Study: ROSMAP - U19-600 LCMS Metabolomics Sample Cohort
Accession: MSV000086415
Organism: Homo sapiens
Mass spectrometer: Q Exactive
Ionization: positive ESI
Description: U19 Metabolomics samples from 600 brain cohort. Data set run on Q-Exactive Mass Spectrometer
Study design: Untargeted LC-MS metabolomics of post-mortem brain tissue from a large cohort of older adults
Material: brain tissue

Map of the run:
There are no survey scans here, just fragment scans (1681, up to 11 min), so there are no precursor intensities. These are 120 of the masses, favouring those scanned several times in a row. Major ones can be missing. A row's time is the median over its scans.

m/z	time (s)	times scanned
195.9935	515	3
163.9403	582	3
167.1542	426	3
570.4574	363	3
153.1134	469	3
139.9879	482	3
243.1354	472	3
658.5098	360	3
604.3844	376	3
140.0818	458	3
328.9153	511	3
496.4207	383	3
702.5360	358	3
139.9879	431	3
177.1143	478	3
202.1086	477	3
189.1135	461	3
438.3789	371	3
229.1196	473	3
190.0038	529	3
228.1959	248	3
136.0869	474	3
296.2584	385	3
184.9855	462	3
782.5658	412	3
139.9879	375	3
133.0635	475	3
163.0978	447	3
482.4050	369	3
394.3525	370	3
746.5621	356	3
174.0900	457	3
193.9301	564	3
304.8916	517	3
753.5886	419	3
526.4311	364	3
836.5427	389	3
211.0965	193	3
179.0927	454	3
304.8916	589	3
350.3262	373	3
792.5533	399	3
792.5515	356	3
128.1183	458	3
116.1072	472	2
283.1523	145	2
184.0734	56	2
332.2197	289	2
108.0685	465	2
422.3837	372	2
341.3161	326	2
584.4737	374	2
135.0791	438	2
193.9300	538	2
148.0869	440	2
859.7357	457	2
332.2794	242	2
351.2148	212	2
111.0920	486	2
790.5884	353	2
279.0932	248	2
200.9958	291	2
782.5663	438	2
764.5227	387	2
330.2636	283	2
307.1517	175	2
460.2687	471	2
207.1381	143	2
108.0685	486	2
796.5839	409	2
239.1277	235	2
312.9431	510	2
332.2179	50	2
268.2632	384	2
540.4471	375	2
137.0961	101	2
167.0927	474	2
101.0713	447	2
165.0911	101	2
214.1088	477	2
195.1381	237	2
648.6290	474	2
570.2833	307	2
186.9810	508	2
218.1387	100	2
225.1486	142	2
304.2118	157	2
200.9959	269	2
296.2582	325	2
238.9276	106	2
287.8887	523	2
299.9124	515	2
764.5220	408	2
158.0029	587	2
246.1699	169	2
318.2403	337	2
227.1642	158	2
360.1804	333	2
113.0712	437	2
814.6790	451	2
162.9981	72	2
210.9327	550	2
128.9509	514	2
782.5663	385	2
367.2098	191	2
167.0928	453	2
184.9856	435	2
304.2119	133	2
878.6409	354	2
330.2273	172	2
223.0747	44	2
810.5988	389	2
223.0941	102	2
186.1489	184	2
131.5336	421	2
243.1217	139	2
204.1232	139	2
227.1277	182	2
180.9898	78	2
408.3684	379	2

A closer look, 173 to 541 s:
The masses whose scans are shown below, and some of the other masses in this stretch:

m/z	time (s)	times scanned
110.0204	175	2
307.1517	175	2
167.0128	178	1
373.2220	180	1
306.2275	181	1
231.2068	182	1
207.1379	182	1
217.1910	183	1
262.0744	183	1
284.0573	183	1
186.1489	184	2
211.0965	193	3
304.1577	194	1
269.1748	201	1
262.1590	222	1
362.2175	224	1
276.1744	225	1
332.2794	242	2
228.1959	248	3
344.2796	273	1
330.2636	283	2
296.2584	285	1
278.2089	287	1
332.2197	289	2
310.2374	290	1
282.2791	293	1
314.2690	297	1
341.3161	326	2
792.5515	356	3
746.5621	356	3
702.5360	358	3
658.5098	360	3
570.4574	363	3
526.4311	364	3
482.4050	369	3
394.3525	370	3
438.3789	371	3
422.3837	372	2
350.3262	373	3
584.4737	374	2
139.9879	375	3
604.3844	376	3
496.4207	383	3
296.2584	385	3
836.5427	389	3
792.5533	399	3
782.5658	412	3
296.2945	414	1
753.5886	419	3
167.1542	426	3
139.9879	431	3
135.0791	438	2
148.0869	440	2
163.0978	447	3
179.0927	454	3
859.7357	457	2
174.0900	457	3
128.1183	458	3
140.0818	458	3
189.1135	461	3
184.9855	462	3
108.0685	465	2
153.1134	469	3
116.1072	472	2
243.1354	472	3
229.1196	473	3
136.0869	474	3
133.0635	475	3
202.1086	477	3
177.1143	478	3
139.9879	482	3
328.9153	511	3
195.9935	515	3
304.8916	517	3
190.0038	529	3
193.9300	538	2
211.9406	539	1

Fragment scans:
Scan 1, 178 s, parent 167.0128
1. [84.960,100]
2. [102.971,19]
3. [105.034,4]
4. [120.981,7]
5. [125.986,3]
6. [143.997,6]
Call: Reads as inorganic or metal-containing ion. Estimated probability 0.80.

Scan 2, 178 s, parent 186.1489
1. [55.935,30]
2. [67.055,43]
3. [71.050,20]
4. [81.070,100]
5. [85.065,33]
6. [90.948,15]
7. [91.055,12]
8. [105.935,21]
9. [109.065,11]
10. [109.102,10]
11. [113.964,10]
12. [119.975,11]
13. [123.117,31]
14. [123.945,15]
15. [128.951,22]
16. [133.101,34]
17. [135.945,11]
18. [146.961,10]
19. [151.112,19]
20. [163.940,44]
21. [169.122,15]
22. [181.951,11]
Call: Likely formula C10H16O2 ([M+NH4]+, ion C10H20NO2+). Estimated probability 0.79.
Peak formulas, by exact mass: 67.055 = C5H7+; 71.050 = C4H7O+; 81.070 = C6H9+; 85.065 = C5H9O+; 91.055 = C7H7+; 109.065 = C7H9O+; 109.102 = C8H13+ loss of C2H7NO2; 123.117 = C9H15+ loss of CH5NO2; 133.101 = C10H13+ loss of 2 H2O + NH3; 151.112 = C10H15O+ loss of H2O + NH3; 169.122 = C10H17O2+ loss of NH3

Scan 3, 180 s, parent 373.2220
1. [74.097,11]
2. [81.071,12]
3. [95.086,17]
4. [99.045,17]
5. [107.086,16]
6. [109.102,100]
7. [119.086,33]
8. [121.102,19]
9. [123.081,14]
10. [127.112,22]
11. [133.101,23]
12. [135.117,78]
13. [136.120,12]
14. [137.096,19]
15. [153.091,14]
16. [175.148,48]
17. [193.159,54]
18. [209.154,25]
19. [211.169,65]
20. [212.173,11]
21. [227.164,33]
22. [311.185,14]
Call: Likely formula C19H32O7 ([M+H]+, ion C19H33O7+). Estimated probability 0.94. Likely class: Fatty Acyls.
Chance of each structure for C19H32O7 [M+H]+: 12% CC1=CC(=O)CC(C)(C)C1CCC(C)OC1OC(CO)C(O)C(O)C1O; 88% not listed
Peak formulas, by exact mass: 81.071 = C6H9+; 95.086 = C7H11+; 99.045 = C5H7O2+; 107.086 = C8H11+; 109.102 = C8H13+; 119.086 = C9H11+; 121.102 = C9H13+; 123.081 = C8H11O+; 127.112 = C8H15O+; 133.101 = C10H13+; 135.117 = C10H15+; 137.096 = C9H13O+; 153.091 = C9H13O2+; 175.148 = C13H19+; 193.159 = C13H21O+; 209.154 = C13H21O2+; 211.169 = C13H23O2+; 227.164 = C13H23O3+

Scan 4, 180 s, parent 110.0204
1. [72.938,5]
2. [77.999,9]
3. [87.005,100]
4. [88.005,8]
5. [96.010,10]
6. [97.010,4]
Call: Reads as inorganic or metal-containing ion. A better scan would help confirm this. Estimated probability 0.89.

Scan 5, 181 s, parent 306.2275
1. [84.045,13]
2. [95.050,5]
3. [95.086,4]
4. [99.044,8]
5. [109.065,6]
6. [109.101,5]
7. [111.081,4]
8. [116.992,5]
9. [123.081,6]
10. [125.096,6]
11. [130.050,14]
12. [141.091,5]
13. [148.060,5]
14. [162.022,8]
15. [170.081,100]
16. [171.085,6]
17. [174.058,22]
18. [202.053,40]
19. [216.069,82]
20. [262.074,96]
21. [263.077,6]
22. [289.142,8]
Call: Ion formula probably C15H32NO5+. A better scan would help confirm this. Some main peaks are unassigned, so the spectrum may be mixed.

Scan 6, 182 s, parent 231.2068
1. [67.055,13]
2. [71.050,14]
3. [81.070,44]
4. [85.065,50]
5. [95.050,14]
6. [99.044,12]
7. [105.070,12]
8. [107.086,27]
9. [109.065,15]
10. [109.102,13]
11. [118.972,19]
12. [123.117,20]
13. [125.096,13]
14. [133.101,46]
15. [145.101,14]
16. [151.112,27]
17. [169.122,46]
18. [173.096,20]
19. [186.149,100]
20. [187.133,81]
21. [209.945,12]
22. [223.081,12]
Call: Precursor loses C2H7N to 186.149. By mass alone: 123.117 C9H15+, 109.102 C8H13+, 85.065 C5H9O+, 71.050 C4H7O+. Formula: undetermined. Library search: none.

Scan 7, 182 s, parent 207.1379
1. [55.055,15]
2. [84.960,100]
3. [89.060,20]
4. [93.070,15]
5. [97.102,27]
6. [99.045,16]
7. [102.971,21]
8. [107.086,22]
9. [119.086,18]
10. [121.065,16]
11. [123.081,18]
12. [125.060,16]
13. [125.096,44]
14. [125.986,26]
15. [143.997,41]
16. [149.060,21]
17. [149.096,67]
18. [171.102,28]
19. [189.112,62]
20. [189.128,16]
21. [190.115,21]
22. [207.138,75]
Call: Likely formula C13H18O2 ([M+H]+, ion C13H19O2+). Estimated probability 0.74.
Chance of each structure for C13H18O2 [M+H]+: 13% CC1=CCC2(O1)C(C)=CC(=O)CC2(C)C; 6% 3,5,5-trimethyl-4-[(E)-3-oxobut-1-enyl]cyclohex-2-en-1-one, CC(=O)C=CC1C(C)=CC(=O)CC1(C)C; 4% 4-Oxo-b-ionone, CC(=O)C=CC1=C(C)C(=O)CCC1(C)C; 4% 6-Methyl-6-(5-methyl-2-furanyl)-3-hepten-2-one, CC(=O)C=CCC(C)(C)c1ccc(C)o1; 73% not listed
Peak formulas, by exact mass: 55.055 = C4H7+; 93.070 = C7H9+; 97.102 = C7H13+; 99.045 = C5H7O2+; 107.086 = C8H11+; 119.086 = C9H11+ loss of C4H8O2; 121.065 = C8H9O+ loss of C5H10O; 123.081 = C8H11O+ loss of C5H8O; 125.060 = C7H9O2+ loss of C6H10; 125.096 = C8H13O+ loss of C5H6O; 149.060 = C9H9O2+ loss of C4H10; 149.096 = C10H13O+ loss of C3H6O; 189.128 = C13H17O+ loss of H2O; 207.138 = C13H19O2+ (precursor)

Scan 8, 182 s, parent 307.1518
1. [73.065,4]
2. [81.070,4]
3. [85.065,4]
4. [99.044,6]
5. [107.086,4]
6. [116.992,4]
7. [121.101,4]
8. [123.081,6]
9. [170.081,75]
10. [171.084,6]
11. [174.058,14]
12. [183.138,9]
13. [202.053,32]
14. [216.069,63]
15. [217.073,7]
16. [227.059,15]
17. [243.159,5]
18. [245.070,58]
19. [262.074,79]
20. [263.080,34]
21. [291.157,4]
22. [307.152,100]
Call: Ion formula probably C15H24NaO5+. A better scan would help confirm this. Some main peaks are unassigned, so the spectrum may be mixed.

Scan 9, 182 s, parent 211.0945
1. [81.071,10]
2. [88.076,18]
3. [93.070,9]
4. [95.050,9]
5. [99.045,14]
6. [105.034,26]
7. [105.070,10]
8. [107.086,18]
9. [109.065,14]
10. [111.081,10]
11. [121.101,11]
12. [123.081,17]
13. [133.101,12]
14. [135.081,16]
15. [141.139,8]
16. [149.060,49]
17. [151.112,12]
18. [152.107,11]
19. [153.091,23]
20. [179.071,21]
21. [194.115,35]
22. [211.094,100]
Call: Ion formula probably C9H16NaO4+. A better scan would help confirm this. Estimated probability 0.87.
Chance of each structure for C9H16O4 [M+Na]+: 7% Azelaic acid, O=C(O)CCCCCCCC(=O)O; 4% 1,5-dimethyl-8-oxabicyclo[3.2.1]octane-3,6,7-triol, CC12CC(O)CC(C)(O1)C(O)C2O; 89% not listed
Peak formulas, by exact mass: 81.071 = C6H9+; 93.070 = C7H9+; 95.050 = C6H7O+; 99.045 = C5H7O2+; 105.034 = C7H5O+; 105.070 = C8H9+; 107.086 = C8H11+; 109.065 = C7H9O+; 111.081 = C7H11O+; 123.081 = C8H11O+; 135.081 = C9H11O+; 153.091 = C9H13O2+; 211.094 = C9H16NaO4+ (precursor)

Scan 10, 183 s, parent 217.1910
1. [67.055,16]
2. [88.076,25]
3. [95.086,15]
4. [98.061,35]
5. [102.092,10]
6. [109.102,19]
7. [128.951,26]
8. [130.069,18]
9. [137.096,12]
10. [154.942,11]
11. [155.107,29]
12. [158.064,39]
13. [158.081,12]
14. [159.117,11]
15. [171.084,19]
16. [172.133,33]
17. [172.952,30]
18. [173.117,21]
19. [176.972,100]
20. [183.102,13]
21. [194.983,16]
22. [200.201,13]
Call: Ion formula probably C11H25N2O2+. This ion alone may not settle the call. Some main peaks are unassigned, so the spectrum may be mixed.

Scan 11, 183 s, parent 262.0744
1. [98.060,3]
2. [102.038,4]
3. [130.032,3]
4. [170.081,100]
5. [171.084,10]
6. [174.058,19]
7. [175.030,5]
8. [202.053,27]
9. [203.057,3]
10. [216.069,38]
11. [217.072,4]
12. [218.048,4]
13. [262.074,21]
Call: Composition C10H16NO5S+; not identified further. Estimated probability 0.97. Likely class: Carboxylic acids and derivatives.
Peak formulas, by exact mass: 170.081 = C8H12NO3+ loss of C2H4O2S; 174.058 = C7H12NO2S+ loss of C3H4O3; 202.053 = C8H12NO3S+ loss of C2H4O2; 216.069 = C9H14NO3S+ loss of CH2O2; 262.074 = C10H16NO5S+ (precursor)

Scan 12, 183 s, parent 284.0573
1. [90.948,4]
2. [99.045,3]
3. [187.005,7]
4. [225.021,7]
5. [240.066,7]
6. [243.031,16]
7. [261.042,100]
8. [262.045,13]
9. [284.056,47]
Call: Ion formula probably C10H15NNaO5S+. This ion alone may not settle the call. Some main peaks are unassigned, so the spectrum may be mixed.

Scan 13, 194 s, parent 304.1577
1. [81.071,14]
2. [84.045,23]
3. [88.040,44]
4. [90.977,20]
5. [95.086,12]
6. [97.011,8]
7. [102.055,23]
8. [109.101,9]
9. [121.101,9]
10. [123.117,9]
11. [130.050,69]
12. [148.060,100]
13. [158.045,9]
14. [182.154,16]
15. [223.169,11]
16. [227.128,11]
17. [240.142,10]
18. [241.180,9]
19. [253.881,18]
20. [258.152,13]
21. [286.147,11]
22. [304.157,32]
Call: Ion formula probably C14H26NO4S+. Estimated probability 0.70.
Peak formulas, by exact mass: 81.071 = C6H9+; 84.045 = C4H6NO+; 88.040 = C3H6NO2+; 95.086 = C7H11+; 97.011 = C5H5S+; 102.055 = C4H8NO2+; 109.101 = C8H13+; 121.101 = C9H13+; 123.117 = C9H15+; 130.050 = C5H8NO3+; 148.060 = C5H10NO4+; 158.045 = C6H8NO4+; 182.154 = C11H20NO+; 223.169 = C14H23O2+ loss of H3NO2S; 227.128 = C12H19O4+ loss of C2H7NS; 240.142 = C13H22NOS+ loss of CH2O2 + H2O; 241.180 = C14H25O3+ loss of HNOS; 258.152 = C13H24NO2S+ loss of CH2O2; 286.147 = C14H24NO3S+ loss of H2O; 304.157 = C14H26NO4S+ (precursor)

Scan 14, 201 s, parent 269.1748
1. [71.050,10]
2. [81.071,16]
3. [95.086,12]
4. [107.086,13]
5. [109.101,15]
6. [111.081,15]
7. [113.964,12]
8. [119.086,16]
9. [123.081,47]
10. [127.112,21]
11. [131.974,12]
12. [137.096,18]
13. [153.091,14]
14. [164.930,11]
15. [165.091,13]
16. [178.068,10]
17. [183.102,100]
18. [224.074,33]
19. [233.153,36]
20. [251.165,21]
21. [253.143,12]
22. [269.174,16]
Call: Likely formula C15H24O4 ([M+H]+, ion C15H25O4+). Estimated probability 0.76.
Peak formulas, by exact mass: 71.050 = C4H7O+; 81.071 = C6H9+; 95.086 = C7H11+; 107.086 = C8H11+; 109.101 = C8H13+; 111.081 = C7H11O+; 119.086 = C9H11+; 123.081 = C8H11O+; 127.112 = C8H15O+; 137.096 = C9H13O+; 153.091 = C9H13O2+; 165.091 = C10H13O2+; 183.102 = C10H15O3+ loss of C5H10O; 233.153 = C15H21O2+ loss of 2 H2O; 251.165 = C15H23O3+ loss of H2O; 253.143 = C14H21O4+ loss of CH4; 269.174 = C15H25O4+ (precursor)

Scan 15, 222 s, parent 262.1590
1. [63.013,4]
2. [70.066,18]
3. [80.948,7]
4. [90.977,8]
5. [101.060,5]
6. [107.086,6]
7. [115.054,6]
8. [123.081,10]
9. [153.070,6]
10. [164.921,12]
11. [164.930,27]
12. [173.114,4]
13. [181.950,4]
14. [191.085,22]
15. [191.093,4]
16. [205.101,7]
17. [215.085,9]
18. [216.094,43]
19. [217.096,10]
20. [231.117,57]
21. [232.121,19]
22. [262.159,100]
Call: [M+H]+ of C19H19N; a weak lead is Norcyclobenzaprine, CNCCC=C1c2ccccc2C=Cc2ccccc21 or something close to it. Estimated probability 0.55. Likely class: Dibenzocycloheptenes.
Chance of each structure for C19H19N [M+H]+: 34% Norcyclobenzaprine, CNCCC=C1c2ccccc2C=Cc2ccccc21; 10% CNCC=CC12CC(c3ccccc31)c1ccccc12; 7% CNCCC=C1C=c2ccccc2=Cc2ccccc21; 49% not listed
Peak formulas, by exact mass: 70.066 = C4H8N+; 107.086 = C8H11+; 115.054 = C9H7+; 153.070 = C12H9+; 191.085 = C15H11+ loss of C4H9N; 205.101 = C16H13+ loss of C3H7N; 216.094 = C17H12+•; 231.117 = C18H15+ loss of CH5N; 262.159 = C19H20N+ (precursor)

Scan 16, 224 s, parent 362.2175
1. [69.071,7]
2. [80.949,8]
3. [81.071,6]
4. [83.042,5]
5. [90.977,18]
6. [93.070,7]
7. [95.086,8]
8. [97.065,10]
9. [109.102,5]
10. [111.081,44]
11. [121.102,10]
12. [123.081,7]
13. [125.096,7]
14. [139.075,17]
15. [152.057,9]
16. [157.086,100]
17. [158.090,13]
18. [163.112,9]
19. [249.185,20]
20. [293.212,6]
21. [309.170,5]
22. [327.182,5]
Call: Likely formula C17H28O7 ([M+NH4]+, ion C17H32NO7+). Estimated probability 0.92.
Chance of each structure for C17H28O7 [M+NH4]+: 28% Monic acid A, CC(=CC(=O)O)CC1OCC(CC2OC2C(C)C(C)O)C(O)C1O; 72% not listed
Peak formulas, by exact mass: 69.071 = C5H9+; 81.071 = C6H9+; 93.070 = C7H9+; 95.086 = C7H11+; 97.065 = C6H9O+; 109.102 = C8H13+; 111.081 = C7H11O+; 121.102 = C9H13+; 123.081 = C8H11O+; 125.096 = C8H13O+; 139.075 = C8H11O2+; 157.086 = C8H13O3+; 163.112 = C11H15O+; 249.185 = C16H25O2+; 309.170 = C17H25O5+ loss of 2 H2O + NH3; 327.182 = C17H27O6+ loss of H2O + NH3

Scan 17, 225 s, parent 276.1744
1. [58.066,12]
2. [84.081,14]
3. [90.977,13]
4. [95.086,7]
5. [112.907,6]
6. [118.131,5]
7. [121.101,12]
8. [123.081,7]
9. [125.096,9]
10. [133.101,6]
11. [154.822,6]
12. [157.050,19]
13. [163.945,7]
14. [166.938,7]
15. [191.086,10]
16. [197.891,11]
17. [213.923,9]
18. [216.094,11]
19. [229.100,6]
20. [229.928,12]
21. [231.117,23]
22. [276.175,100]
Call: Likely formula C20H21N ([M+H]+, ion C20H22N+).

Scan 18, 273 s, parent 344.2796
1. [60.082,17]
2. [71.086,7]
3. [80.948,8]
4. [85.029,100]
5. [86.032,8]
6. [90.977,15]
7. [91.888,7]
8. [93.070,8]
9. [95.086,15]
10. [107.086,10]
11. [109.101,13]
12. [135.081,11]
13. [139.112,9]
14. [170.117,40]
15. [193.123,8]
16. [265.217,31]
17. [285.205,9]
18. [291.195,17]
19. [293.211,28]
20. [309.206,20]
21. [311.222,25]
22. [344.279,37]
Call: Composition C19H38NO4+; not identified further. Estimated probability 0.98. Likely class: Fatty Acyls.
Peak formulas, by exact mass: 60.082 = C3H10N+; 71.086 = C5H11+; 85.029 = C4H5O2+; 93.070 = C7H9+; 95.086 = C7H11+; 107.086 = C8H11+; 109.101 = C8H13+; 135.081 = C9H11O+; 139.112 = C9H15O+; 170.117 = C9H16NO2+; 265.217 = C17H29O2+; 344.279 = C19H38NO4+ (precursor)

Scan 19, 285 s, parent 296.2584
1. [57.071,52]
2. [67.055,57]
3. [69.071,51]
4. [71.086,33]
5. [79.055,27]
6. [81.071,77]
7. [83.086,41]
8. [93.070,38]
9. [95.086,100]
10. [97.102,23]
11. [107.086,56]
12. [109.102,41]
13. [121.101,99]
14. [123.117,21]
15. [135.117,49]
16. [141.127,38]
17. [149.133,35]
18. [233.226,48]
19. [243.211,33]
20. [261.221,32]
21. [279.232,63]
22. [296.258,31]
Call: Composition C18H34NO2+; not identified further. Estimated probability 1.00.
Peak formulas, by exact mass: 57.071 = C4H9+; 67.055 = C5H7+; 69.071 = C5H9+; 71.086 = C5H11+; 79.055 = C6H7+; 81.071 = C6H9+; 83.086 = C6H11+; 93.070 = C7H9+; 95.086 = C7H11+; 97.102 = C7H13+; 107.086 = C8H11+; 109.102 = C8H13+; 121.101 = C9H13+; 123.117 = C9H15+; 135.117 = C10H15+; 141.127 = C9H17O+; 149.133 = C11H17+; 233.226 = C17H29+ loss of CH5NO2; 243.211 = C18H27+ loss of 2 H2O + NH3; 296.258 = C18H34NO2+ (precursor)

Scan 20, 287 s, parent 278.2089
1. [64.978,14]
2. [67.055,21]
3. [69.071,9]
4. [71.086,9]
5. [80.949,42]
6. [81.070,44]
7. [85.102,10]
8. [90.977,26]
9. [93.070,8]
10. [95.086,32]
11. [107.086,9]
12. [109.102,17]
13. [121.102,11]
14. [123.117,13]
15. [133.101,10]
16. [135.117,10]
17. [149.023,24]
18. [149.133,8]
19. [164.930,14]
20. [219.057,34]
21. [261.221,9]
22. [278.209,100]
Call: Composition C15H29NNaO2+; not identified further. This ion alone may not settle the call. Estimated probability 0.97.
Peak formulas, by exact mass: 67.055 = C5H7+; 69.071 = C5H9+; 71.086 = C5H11+; 81.070 = C6H9+; 85.102 = C6H13+; 93.070 = C7H9+; 95.086 = C7H11+; 107.086 = C8H11+; 109.102 = C8H13+; 121.102 = C9H13+; 123.117 = C9H15+; 133.101 = C10H13+; 135.117 = C10H15+; 149.133 = C11H17+; 278.209 = C15H29NNaO2+ (precursor)

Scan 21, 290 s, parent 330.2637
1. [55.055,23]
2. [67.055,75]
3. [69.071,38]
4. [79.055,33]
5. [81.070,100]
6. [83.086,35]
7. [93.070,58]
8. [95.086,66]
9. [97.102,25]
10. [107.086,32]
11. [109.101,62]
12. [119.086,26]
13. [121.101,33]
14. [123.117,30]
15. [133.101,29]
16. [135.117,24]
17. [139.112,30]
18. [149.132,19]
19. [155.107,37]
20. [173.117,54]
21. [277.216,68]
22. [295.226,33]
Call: Likely formula C18H32O4 ([M+NH4]+, ion C18H36NO4+). Estimated probability 0.99.
Peak formulas, by exact mass: 55.055 = C4H7+; 67.055 = C5H7+; 69.071 = C5H9+; 79.055 = C6H7+; 81.070 = C6H9+; 83.086 = C6H11+; 93.070 = C7H9+; 95.086 = C7H11+; 97.102 = C7H13+; 107.086 = C8H11+; 109.101 = C8H13+; 119.086 = C9H11+; 121.101 = C9H13+; 123.117 = C9H15+; 133.101 = C10H13+; 135.117 = C10H15+; 139.112 = C9H15O+; 149.132 = C11H17+; 155.107 = C9H15O2+; 173.117 = C9H17O3+; 277.216 = C18H29O2+ loss of 2 H2O + NH3

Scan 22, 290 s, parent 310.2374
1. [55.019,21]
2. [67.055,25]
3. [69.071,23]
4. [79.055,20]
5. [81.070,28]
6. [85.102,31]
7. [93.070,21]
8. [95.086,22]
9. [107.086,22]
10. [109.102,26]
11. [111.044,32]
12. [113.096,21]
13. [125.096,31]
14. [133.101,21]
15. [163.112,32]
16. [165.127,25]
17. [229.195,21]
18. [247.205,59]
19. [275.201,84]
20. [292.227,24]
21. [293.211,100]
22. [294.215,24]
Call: Composition C18H32NO3+; not identified further. Estimated probability 1.00.
Peak formulas, by exact mass: 55.019 = C3H3O+; 67.055 = C5H7+; 69.071 = C5H9+; 79.055 = C6H7+; 81.070 = C6H9+; 85.102 = C6H13+; 93.070 = C7H9+; 95.086 = C7H11+; 107.086 = C8H11+; 109.102 = C8H13+; 111.044 = C6H7O2+; 113.096 = C7H13O+; 125.096 = C8H13O+; 133.101 = C10H13+; 163.112 = C11H15O+; 165.127 = C11H17O+; 229.195 = C17H25+; 247.205 = C17H27O+ loss of CH5NO2; 275.201 = C18H27O2+ loss of H2O + NH3; 293.211 = C18H29O3+ loss of NH3

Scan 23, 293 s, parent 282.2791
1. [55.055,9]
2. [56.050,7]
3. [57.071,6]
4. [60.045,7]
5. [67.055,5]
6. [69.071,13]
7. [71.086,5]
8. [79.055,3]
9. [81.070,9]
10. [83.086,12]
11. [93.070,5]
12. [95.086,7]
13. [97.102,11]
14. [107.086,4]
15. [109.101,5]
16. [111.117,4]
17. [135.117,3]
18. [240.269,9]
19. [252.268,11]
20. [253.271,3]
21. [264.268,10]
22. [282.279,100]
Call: Composition C18H36NO+; not identified further. Estimated probability 0.99.
Peak formulas, by exact mass: 55.055 = C4H7+; 56.050 = C3H6N+; 57.071 = C4H9+; 60.045 = C2H6NO+; 67.055 = C5H7+; 69.071 = C5H9+; 71.086 = C5H11+; 79.055 = C6H7+; 81.070 = C6H9+; 83.086 = C6H11+; 93.070 = C7H9+; 95.086 = C7H11+; 97.102 = C7H13+; 107.086 = C8H11+; 109.101 = C8H13+; 111.117 = C8H15+; 135.117 = C10H15+; 240.269 = C16H34N+ loss of C2H2O; 252.268 = C17H34N+ loss of CH2O; 264.268 = C18H34N+ loss of H2O; 282.279 = C18H36NO+ (precursor)

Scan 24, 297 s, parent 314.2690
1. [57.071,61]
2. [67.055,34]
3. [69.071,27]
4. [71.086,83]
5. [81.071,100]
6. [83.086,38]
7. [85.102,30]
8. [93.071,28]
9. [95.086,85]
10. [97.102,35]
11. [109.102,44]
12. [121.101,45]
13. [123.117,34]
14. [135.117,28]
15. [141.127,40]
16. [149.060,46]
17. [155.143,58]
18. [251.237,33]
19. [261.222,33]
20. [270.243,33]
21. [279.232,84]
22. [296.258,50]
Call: Composition C18H36NO3+; not identified further. Estimated probability 1.00.
Peak formulas, by exact mass: 57.071 = C4H9+; 67.055 = C5H7+; 69.071 = C5H9+; 71.086 = C5H11+; 81.071 = C6H9+; 83.086 = C6H11+; 85.102 = C6H13+; 93.071 = C7H9+; 95.086 = C7H11+; 97.102 = C7H13+; 109.102 = C8H13+; 121.101 = C9H13+; 123.117 = C9H15+; 135.117 = C10H15+; 141.127 = C9H17O+; 155.143 = C10H19O+; 251.237 = C17H31O+ loss of CH5NO2; 261.222 = C18H29O+ loss of 2 H2O + NH3; 270.243 = C16H32NO2+ loss of C2H4O; 279.232 = C18H31O2+ loss of H2O + NH3

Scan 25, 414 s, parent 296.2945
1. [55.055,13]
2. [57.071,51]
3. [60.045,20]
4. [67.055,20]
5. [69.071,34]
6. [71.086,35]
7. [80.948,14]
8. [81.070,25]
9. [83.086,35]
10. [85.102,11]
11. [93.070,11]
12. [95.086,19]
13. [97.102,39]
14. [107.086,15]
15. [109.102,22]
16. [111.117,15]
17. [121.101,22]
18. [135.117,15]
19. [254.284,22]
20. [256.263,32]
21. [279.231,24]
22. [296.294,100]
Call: Ion formula probably C19H38NO+. Estimated probability 0.87.
Chance of each structure for C19H37NO [M+H]+: 7% 1-aminononadec-10-en-2-one, CCCCCCCCC=CCCCCCCCC(=O)CN; 3% 9-[(2S,5S)-5-hexylpyrrolidin-2-yl]nonan-2-one, CCCCCCC1CCC(CCCCCCCC(C)=O)N1; 90% not listed
Peak formulas, by exact mass: 55.055 = C4H7+; 57.071 = C4H9+; 60.045 = C2H6NO+; 67.055 = C5H7+; 69.071 = C5H9+; 71.086 = C5H11+; 81.070 = C6H9+; 83.086 = C6H11+; 85.102 = C6H13+; 93.070 = C7H9+; 95.086 = C7H11+; 97.102 = C7H13+; 107.086 = C8H11+; 109.102 = C8H13+; 111.117 = C8H15+; 121.101 = C9H13+; 135.117 = C10H15+; 256.263 = C16H34NO+ loss of C3H4; 296.294 = C19H38NO+ (precursor)

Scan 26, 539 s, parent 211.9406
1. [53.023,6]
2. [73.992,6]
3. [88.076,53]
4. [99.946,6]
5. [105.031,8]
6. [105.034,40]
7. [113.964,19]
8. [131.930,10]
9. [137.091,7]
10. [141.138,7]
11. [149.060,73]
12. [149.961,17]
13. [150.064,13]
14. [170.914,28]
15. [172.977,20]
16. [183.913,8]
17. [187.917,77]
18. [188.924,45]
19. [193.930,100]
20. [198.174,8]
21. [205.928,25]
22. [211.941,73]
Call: Reads as inorganic or metal-containing ion. Estimated probability 0.80.

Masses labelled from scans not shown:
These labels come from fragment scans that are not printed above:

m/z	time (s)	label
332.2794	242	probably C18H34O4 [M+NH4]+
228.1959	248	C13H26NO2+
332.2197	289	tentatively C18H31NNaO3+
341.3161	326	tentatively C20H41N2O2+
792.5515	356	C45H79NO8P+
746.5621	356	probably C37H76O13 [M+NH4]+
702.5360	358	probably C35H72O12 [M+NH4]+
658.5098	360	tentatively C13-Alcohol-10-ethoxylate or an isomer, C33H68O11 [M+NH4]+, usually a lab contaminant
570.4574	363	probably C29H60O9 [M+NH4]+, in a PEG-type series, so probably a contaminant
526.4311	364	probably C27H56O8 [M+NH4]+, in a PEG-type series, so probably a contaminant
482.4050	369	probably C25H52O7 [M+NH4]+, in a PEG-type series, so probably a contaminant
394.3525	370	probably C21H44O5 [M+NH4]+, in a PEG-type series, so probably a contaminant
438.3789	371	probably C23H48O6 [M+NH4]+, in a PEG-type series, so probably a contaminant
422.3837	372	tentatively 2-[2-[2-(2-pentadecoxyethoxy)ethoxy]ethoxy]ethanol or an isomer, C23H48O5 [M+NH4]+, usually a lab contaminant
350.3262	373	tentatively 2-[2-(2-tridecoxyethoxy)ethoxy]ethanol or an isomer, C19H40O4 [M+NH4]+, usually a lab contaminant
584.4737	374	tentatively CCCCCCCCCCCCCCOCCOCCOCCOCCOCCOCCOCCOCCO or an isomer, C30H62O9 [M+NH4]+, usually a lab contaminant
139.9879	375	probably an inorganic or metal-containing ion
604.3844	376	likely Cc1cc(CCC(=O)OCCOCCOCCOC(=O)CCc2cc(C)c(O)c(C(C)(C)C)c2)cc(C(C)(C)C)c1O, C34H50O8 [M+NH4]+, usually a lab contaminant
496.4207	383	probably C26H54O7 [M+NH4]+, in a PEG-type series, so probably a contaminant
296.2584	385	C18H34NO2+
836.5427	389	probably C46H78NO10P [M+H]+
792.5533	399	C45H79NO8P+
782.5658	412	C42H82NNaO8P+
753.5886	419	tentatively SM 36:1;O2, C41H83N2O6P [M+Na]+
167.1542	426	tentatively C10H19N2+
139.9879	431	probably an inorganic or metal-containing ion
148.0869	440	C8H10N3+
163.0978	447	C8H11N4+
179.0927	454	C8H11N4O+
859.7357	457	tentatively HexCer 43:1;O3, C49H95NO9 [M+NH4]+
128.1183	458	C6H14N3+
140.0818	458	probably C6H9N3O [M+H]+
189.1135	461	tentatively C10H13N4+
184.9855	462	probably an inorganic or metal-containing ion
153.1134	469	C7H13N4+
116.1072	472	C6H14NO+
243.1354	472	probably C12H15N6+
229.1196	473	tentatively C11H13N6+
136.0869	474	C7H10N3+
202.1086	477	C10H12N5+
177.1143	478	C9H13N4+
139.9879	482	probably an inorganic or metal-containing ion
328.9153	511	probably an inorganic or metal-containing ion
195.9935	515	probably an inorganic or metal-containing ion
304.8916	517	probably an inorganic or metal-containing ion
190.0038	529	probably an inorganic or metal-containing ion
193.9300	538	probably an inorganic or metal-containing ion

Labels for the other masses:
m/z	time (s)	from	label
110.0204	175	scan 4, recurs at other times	probably an inorganic or metal-containing ion (perhaps background, or a peak's tail)
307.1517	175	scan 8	tentatively C15H24NaO5+ (the spectrum may be mixed)
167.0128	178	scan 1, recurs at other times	probably an inorganic or metal-containing ion (perhaps background, or a peak's tail)
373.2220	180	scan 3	probably C19H32O7 [M+H]+
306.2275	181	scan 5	tentatively C15H32NO5+ (the spectrum may be mixed)
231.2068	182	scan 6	no label
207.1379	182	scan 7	probably C13H18O2 [M+H]+
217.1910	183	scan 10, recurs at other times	tentatively C11H25N2O2+ (the spectrum may be mixed) (perhaps background, or a peak's tail)
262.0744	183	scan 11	C10H16NO5S+
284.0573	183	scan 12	tentatively C10H15NNaO5S+ (the spectrum may be mixed)
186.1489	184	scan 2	probably C10H16O2 [M+NH4]+
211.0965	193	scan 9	tentatively C9H16NaO4+
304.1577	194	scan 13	tentatively C14H26NO4S+
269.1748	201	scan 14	probably C15H24O4 [M+H]+
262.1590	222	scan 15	tentatively Norcyclobenzaprine or an isomer, C19H19N [M+H]+
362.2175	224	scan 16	probably C17H28O7 [M+NH4]+
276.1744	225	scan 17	probably C20H21N [M+H]+
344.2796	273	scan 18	C19H38NO4+
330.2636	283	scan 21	probably C18H32O4 [M+NH4]+
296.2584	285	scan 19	C18H34NO2+
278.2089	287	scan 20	probably C15H29NNaO2+
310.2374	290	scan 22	C18H32NO3+
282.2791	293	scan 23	C18H36NO+
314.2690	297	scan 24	C18H36NO3+
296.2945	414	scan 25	tentatively C19H38NO+
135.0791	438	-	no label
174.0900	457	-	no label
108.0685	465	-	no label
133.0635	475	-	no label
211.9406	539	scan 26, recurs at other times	probably an inorganic or metal-containing ion (perhaps background, or a peak's tail)